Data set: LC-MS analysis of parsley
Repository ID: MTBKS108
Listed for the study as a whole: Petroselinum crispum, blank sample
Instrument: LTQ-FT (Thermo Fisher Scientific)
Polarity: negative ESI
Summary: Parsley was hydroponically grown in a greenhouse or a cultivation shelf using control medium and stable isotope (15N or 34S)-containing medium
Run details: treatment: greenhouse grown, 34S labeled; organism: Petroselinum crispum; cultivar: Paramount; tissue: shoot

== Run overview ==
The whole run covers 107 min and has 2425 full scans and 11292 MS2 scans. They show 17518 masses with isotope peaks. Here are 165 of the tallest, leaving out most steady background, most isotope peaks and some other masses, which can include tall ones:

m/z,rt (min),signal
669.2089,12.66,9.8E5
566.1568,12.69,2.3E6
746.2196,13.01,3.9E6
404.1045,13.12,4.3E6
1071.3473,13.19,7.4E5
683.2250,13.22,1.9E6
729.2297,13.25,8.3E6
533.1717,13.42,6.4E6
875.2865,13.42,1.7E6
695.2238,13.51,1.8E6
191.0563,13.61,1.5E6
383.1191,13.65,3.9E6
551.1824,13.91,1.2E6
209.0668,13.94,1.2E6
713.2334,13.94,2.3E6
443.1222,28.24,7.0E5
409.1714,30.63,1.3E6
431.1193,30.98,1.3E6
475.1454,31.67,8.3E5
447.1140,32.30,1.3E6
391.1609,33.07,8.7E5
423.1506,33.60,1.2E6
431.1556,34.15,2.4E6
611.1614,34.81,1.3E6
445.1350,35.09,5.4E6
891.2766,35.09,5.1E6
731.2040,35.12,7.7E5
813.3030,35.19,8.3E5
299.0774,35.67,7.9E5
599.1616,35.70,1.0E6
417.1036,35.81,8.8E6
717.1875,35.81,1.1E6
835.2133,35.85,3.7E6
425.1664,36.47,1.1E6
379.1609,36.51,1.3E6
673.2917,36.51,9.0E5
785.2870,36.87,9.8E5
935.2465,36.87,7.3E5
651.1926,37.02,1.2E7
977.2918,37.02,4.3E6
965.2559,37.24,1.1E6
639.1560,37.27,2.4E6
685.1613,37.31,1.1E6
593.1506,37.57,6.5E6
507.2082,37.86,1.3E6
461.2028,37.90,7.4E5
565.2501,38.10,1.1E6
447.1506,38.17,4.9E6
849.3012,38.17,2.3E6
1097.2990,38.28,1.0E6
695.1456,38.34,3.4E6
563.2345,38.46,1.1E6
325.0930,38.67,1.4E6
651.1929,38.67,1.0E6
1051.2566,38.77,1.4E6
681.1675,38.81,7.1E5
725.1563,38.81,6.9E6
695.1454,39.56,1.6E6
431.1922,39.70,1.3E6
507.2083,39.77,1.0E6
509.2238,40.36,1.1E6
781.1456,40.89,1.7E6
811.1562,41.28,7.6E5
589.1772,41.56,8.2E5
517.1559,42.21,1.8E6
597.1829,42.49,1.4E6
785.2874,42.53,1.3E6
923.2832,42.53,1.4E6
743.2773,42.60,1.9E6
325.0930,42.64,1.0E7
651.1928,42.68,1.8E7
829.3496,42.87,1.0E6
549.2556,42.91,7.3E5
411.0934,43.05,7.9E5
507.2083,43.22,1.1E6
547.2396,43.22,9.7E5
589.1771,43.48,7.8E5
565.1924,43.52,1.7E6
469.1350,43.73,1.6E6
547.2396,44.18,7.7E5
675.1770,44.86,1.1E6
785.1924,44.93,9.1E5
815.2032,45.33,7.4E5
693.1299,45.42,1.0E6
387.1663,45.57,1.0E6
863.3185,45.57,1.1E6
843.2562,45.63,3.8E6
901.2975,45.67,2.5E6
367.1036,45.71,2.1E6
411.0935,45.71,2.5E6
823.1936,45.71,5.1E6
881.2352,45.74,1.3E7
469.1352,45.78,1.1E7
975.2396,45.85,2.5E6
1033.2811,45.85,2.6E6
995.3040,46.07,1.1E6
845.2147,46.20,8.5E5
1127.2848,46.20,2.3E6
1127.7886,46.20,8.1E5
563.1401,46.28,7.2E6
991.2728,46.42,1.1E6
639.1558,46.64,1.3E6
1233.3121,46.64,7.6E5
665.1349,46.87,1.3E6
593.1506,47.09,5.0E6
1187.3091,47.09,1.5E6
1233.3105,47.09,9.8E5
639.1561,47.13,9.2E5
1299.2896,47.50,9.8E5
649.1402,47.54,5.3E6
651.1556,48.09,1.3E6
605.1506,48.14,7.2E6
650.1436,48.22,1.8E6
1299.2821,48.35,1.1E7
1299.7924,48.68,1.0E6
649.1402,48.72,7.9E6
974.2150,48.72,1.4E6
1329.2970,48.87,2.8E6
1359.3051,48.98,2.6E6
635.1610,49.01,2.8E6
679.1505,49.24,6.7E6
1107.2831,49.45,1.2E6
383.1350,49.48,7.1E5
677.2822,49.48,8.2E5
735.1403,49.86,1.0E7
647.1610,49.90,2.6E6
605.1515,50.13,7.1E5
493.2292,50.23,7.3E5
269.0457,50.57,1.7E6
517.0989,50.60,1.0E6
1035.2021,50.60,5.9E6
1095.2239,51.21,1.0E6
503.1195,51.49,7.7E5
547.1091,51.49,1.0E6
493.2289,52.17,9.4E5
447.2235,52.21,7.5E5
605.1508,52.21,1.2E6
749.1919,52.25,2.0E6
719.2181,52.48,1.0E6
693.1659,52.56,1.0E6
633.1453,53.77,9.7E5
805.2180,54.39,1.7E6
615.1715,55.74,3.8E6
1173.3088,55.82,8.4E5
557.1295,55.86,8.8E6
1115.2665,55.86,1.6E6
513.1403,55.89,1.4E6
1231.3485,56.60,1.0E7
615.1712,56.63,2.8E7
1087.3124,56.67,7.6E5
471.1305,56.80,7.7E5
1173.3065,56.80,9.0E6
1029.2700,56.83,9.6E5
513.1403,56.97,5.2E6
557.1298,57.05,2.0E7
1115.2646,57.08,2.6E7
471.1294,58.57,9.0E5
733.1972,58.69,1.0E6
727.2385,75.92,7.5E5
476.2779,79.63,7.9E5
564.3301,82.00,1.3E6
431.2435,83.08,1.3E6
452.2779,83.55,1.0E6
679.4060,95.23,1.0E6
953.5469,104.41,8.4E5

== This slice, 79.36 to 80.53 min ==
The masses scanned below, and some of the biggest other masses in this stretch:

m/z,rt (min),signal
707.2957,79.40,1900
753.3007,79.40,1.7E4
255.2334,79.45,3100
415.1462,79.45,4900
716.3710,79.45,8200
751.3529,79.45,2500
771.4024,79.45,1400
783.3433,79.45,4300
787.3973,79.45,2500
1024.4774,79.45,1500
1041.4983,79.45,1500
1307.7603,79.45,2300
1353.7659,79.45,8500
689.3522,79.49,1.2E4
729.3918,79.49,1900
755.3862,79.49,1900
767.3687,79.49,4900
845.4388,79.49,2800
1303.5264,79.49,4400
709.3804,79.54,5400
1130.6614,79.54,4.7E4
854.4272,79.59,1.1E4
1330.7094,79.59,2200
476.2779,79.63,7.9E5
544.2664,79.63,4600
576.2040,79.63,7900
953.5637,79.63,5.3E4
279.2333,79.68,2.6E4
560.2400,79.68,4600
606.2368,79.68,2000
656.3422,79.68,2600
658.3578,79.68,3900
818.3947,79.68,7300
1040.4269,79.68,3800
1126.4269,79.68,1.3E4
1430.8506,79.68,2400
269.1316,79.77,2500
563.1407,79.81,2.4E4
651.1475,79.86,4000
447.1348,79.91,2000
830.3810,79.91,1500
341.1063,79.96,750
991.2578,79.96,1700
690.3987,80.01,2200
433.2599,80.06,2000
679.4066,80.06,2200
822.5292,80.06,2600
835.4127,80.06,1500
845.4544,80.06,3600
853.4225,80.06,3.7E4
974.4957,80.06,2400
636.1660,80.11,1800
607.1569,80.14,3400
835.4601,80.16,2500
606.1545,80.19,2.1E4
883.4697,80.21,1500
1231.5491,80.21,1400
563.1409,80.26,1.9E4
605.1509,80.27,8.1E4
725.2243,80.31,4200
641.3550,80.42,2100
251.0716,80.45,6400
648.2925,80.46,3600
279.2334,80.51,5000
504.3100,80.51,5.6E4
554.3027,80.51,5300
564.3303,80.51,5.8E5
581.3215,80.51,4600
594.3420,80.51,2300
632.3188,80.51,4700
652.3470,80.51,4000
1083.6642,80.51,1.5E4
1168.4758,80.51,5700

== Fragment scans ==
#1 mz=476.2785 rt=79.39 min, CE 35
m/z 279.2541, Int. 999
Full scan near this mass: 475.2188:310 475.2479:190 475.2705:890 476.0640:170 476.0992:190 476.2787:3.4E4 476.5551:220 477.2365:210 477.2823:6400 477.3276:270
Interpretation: Composition C23H43NO7P-; not identified further. A better scan would help confirm this.

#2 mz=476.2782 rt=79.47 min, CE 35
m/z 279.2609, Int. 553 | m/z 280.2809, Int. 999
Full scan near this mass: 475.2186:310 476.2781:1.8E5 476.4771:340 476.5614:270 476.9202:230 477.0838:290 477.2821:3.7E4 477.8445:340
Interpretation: Composition C23H43NO7P-; not identified further. A better scan would help confirm this.

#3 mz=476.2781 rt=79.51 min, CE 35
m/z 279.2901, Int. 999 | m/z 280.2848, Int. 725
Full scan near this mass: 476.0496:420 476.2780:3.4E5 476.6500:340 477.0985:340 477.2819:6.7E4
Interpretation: Composition C23H43NO7P-; not identified further. A better scan would help confirm this.

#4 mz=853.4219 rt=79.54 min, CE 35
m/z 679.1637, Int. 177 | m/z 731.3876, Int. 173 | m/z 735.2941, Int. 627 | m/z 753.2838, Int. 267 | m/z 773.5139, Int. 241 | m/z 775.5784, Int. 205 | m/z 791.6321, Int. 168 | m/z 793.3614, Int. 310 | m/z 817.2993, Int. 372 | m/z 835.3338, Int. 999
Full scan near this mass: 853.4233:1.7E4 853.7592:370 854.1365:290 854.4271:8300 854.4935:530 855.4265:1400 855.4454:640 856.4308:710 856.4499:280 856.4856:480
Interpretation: Ion formula probably C43H65O17-. Much of the strong signal is not assigned to this ion.

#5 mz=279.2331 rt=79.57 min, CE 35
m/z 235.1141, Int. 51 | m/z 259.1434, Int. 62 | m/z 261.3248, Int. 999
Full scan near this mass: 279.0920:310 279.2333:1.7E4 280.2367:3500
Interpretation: Ion formula probably C18H31O2-. Much of the strong signal is not assigned to this ion.

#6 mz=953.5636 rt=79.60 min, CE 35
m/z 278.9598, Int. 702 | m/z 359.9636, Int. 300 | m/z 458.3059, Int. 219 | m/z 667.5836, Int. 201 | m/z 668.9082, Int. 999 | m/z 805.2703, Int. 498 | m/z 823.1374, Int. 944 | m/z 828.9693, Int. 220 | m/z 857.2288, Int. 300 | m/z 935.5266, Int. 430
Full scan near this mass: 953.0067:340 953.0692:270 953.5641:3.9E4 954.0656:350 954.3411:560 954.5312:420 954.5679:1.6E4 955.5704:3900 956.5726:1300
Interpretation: Ion formula probably C46H87N2O14P2-. This ion alone may not settle the call. Much of the strong signal is not assigned to this ion.

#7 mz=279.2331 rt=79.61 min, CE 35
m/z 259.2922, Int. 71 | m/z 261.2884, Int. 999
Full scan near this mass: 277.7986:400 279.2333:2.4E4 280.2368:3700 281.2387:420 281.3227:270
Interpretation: Ion formula probably C18H31O2-. Much of the strong signal is not assigned to this ion.

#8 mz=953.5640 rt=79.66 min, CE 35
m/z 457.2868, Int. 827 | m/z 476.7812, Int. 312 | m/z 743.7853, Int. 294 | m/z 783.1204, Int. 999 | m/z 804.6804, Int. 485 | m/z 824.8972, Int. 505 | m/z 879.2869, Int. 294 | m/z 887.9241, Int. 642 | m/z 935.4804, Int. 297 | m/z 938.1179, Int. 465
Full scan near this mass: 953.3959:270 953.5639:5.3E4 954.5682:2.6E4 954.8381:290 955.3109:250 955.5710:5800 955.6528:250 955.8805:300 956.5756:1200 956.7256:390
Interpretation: Ion formula probably C46H87N2O14P2-. This ion alone may not settle the call. Much of the strong signal is not assigned to this ion.

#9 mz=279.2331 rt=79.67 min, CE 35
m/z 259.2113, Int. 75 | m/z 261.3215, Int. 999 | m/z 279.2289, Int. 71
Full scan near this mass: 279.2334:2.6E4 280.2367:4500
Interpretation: Ion formula probably C18H31O2-. Much of the strong signal is not assigned to this ion.

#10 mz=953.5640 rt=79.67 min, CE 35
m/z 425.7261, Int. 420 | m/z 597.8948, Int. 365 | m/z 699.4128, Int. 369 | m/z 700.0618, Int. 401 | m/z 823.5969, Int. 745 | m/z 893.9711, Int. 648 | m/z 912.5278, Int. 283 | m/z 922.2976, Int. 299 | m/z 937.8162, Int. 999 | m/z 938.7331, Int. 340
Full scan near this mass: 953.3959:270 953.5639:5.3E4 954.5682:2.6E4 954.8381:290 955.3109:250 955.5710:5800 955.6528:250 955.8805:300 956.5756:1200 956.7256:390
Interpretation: Ion formula probably C46H87N2O14P2-. This ion alone may not settle the call. Much of the strong signal is not assigned to this ion.

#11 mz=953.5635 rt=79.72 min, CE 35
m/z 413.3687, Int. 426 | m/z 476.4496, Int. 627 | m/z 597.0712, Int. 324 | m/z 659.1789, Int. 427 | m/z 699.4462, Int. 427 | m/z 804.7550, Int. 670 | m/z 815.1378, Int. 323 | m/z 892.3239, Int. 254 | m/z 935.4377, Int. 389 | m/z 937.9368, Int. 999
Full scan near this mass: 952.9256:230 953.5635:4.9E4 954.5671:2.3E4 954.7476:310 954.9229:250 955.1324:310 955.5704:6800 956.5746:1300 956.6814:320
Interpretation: Ion formula probably C46H87N2O14P2-. This ion alone may not settle the call. Much of the strong signal is not assigned to this ion.

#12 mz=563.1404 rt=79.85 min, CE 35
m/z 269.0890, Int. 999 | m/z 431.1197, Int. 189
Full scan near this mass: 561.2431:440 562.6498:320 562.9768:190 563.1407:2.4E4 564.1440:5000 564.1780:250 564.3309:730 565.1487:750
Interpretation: Ion formula probably C26H27O14-. (p = 0.58).
Candidates for C26H28O14 [M-H]-, with the chance of each: Schaftoside, O=c1cc(-c2ccc(O)cc2)oc2c(C3OCC(O)C(O)C3O)c(O)c(C3OC(CO)C(O)C(O)C3O)c(O)c12: 26% | other: 74%
Peak formulas, by exact mass: m/z 269.0890 C9H17O9- | m/z 431.1197 C18H23O12-

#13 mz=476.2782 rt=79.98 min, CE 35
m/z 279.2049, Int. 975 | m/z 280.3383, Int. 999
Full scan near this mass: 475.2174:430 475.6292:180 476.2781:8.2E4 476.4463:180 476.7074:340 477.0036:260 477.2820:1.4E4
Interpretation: Ion formula probably C23H43NO7P-. A better scan would help confirm this. Much of the strong signal is not assigned to this ion.

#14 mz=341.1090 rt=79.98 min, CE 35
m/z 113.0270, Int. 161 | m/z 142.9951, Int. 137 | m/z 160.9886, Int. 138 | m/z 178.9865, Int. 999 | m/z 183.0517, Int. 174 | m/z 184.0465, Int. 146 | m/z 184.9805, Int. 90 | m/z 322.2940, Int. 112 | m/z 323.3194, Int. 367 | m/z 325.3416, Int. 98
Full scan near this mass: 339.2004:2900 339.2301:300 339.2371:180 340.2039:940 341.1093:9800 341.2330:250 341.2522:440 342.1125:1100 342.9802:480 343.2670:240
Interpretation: Ion formula probably C12H21O11-. Much of the strong signal is not assigned to this ion.

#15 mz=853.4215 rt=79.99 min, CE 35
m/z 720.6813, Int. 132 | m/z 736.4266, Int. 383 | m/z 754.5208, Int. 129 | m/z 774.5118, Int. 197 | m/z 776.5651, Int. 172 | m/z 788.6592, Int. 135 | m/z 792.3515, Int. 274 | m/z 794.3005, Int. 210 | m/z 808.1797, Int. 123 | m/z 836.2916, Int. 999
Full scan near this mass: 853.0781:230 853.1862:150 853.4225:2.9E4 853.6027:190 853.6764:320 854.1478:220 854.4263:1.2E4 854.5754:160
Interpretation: Ion formula probably C43H65O17-. A better scan would help confirm this. Much of the strong signal is not assigned to this ion.

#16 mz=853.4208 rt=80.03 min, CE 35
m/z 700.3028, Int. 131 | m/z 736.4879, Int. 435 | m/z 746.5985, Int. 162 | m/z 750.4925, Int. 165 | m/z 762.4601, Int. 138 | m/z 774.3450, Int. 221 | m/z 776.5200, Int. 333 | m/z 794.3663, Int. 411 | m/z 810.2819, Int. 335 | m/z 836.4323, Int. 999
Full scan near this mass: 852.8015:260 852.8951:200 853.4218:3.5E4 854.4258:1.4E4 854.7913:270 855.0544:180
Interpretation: Ion formula probably C43H65O17-. A better scan would help confirm this. Much of the strong signal is not assigned to this ion.

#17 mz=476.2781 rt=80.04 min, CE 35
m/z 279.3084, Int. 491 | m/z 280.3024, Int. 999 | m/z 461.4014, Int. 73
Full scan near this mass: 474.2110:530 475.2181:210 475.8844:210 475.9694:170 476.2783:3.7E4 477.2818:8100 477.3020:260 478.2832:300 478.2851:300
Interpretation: Ion formula probably C23H43NO7P-. A better scan would help confirm this.

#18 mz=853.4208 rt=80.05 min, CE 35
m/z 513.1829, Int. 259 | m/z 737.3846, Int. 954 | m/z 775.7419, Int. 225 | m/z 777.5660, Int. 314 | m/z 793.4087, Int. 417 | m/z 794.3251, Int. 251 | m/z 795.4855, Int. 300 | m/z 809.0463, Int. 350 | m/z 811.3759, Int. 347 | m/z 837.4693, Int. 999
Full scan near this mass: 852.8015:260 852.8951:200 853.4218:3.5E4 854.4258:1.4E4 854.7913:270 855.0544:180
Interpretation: Ion formula probably C43H65O17-. A better scan would help confirm this. Much of the strong signal is not assigned to this ion.

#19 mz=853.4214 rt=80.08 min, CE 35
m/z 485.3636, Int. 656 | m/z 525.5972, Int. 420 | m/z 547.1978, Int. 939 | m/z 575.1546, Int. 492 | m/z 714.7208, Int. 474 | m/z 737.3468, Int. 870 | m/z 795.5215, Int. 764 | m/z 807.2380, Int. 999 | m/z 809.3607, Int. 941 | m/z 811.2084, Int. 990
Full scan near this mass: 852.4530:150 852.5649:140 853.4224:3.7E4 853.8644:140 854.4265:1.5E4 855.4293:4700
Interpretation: Ion formula probably C43H65O17-. Much of the strong signal is not assigned to this ion.

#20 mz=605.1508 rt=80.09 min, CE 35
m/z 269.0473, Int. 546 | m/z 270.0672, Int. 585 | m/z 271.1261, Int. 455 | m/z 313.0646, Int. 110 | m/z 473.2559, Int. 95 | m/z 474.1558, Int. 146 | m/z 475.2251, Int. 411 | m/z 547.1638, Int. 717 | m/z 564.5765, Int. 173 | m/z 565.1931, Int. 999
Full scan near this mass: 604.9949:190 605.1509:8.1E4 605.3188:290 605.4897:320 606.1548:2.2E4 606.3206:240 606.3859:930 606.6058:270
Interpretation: Ion formula probably C28H29O15-. Much of the strong signal is not assigned to this ion.

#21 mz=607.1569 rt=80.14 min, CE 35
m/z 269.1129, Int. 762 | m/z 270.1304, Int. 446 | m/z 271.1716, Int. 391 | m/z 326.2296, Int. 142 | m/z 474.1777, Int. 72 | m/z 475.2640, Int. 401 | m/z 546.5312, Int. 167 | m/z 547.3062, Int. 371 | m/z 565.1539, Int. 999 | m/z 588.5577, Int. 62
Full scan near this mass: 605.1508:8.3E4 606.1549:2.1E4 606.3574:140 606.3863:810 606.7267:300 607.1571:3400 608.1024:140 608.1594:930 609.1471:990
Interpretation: Ion formula probably C28H29O15-. The selected precursor is its M+2 isotope peak.

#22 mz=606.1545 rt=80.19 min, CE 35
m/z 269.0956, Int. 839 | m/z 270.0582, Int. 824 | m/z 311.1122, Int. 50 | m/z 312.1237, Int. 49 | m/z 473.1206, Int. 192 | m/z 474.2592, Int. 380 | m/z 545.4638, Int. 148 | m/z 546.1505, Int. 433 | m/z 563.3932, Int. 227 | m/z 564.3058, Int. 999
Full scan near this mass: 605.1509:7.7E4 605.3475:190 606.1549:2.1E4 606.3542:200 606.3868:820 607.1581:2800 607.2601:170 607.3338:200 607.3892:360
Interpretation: Ion formula probably C28H29O15-. The selected precursor is its M+1 isotope peak.

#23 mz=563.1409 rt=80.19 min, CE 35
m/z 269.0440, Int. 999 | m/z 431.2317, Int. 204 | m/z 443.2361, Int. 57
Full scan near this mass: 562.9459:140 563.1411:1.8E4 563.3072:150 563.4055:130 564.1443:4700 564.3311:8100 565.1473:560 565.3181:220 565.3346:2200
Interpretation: Likely formula C26H28O14 ([M-H]-, ion C26H27O14-).

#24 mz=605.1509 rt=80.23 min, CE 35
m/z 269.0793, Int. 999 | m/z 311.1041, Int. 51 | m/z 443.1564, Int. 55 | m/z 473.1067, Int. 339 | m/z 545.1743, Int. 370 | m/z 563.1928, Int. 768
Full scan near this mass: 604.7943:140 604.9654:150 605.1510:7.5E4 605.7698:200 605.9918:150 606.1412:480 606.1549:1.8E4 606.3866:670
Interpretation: Composition C28H29O15-; not identified further. A better scan would help confirm this.

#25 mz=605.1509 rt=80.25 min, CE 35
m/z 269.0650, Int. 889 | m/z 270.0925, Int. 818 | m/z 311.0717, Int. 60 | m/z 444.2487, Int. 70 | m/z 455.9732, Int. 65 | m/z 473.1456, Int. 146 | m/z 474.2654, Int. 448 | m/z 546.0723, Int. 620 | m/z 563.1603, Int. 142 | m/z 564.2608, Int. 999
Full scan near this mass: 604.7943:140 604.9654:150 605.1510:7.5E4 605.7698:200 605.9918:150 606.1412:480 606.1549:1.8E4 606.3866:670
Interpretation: Composition C28H29O15-; not identified further. A better scan would help confirm this. Much of the strong signal is not assigned to this ion.

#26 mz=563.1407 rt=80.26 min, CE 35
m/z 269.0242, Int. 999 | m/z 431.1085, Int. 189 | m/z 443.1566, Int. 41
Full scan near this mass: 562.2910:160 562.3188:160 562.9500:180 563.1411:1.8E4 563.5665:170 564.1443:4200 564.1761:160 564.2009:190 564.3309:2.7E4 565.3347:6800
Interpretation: Ion formula probably C26H27O14-. (p = 0.66)

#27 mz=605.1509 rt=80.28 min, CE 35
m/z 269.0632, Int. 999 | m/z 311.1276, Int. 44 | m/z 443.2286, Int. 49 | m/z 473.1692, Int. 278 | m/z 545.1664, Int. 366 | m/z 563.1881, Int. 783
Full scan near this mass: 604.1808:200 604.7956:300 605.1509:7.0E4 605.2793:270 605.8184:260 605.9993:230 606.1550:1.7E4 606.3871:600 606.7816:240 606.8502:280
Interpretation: Composition C28H29O15-; not identified further. A better scan would help confirm this.

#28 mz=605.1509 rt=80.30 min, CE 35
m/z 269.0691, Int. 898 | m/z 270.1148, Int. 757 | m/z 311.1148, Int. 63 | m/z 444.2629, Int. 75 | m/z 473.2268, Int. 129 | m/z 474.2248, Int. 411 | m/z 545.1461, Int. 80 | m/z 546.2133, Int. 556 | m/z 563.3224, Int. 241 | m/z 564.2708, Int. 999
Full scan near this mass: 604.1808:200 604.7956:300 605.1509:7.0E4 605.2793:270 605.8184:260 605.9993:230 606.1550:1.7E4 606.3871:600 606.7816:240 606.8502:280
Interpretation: Composition C28H29O15-; not identified further. A better scan would help confirm this. Much of the strong signal is not assigned to this ion.

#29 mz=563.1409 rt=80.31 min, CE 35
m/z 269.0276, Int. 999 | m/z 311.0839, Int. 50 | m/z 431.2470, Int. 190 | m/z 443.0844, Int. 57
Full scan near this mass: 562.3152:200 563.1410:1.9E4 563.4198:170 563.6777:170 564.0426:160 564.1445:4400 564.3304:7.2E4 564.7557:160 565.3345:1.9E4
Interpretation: Composition C26H27O14-; not identified further. A better scan would help confirm this.

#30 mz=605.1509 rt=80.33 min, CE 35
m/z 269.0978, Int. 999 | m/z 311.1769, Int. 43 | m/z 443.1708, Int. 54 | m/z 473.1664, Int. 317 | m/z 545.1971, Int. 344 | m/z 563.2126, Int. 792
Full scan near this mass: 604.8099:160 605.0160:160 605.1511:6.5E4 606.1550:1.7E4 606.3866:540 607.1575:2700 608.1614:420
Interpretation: Composition C28H29O15-; not identified further. A better scan would help confirm this. Much of the strong signal is not assigned to this ion.

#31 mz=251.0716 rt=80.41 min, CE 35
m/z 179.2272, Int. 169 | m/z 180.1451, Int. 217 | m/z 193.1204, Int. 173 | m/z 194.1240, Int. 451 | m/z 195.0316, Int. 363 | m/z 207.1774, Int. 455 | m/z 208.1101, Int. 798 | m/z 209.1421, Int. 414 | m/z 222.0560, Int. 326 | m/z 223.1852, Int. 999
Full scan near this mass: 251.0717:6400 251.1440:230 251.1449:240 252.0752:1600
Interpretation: Ion formula probably C16H11O3-. A better scan would help confirm this.

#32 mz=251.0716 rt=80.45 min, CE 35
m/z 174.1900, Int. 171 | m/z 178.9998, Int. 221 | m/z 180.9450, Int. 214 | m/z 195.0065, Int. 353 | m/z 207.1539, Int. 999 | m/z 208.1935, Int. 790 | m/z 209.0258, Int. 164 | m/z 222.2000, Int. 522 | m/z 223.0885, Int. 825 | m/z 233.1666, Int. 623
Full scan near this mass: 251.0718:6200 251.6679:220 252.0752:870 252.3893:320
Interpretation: Ion formula probably C16H11O3-. A better scan would help confirm this.

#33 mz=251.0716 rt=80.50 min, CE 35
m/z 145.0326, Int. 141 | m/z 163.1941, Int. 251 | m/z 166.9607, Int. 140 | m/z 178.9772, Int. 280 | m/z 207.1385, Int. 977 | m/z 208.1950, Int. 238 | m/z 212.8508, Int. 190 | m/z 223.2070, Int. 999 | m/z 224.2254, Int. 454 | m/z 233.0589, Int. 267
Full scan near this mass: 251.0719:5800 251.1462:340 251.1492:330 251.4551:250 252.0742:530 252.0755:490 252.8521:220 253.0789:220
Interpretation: Ion formula probably C16H11O3-. A better scan would help confirm this.

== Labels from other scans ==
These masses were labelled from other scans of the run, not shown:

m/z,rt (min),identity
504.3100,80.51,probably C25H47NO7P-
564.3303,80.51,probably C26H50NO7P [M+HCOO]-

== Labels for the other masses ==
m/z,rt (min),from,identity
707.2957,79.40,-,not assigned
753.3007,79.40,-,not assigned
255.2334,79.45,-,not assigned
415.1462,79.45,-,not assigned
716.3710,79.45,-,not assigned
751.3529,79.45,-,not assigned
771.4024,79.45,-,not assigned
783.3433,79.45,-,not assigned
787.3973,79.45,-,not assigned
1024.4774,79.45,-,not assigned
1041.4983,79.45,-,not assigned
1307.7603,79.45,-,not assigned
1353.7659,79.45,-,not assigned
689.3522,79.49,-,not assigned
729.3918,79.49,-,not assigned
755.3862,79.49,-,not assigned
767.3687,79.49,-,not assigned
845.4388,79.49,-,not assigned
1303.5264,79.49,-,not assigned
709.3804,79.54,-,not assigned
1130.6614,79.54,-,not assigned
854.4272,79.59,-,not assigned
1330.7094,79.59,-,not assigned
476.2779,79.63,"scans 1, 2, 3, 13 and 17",probably C23H43NO7P-
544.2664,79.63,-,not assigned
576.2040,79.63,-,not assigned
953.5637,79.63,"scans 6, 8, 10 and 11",tentatively C46H87N2O14P2- (the spectrum may be mixed)
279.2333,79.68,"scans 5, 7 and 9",tentatively C18H31O2- (the spectrum may be mixed)
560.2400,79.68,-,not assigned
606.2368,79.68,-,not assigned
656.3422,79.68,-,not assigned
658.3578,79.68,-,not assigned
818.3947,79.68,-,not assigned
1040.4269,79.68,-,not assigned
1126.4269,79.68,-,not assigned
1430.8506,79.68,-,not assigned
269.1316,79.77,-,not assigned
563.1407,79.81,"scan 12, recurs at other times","tentatively C26H27O14- (perhaps background, or a peak's tail)"
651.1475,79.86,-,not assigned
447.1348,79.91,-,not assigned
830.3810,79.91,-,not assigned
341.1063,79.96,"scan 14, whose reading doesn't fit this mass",not assigned
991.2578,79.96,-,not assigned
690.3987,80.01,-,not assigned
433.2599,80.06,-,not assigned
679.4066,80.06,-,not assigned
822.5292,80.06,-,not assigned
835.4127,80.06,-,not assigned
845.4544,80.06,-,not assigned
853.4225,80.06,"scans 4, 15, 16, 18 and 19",tentatively C43H65O17- (the spectrum may be mixed)
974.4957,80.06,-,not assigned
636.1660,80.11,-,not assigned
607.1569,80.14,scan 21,perhaps an isotope peak of C28H29O15-
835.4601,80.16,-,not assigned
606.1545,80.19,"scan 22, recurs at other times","perhaps an isotope peak of C28H29O15- (perhaps background, or a peak's tail)"
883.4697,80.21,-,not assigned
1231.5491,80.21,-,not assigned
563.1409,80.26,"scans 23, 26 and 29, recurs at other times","probably C26H28O14 [M-H]- (perhaps background, or a peak's tail)"
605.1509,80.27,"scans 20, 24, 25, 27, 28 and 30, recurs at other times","tentatively C28H29O15- (the spectrum may be mixed) (perhaps background, or a peak's tail)"
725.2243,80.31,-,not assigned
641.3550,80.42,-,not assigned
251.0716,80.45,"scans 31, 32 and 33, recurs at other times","tentatively C16H11O3- (perhaps background, or a peak's tail)"
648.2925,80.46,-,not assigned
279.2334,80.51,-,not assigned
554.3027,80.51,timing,probably [M+Cl]- of the molecule that gives 564.3303 (C26H50NO7P)
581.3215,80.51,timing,probably [M+NO3]- of the molecule that gives 564.3303 (C26H50NO7P)
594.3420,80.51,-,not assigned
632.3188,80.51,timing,probably [M+HCOO+HCOONa]- of the molecule that gives 564.3303 (C26H50NO7P)
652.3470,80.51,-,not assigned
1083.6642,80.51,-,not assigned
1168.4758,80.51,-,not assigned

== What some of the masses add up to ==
- At 80.51 min, 4 masses probably come from one molecule, C26H50NO7P: 564.3303 [M+HCOO]-, 554.3027 [M+Cl]-, 581.3215 [M+NO3]- and 632.3188 [M+HCOO+HCOONa]-.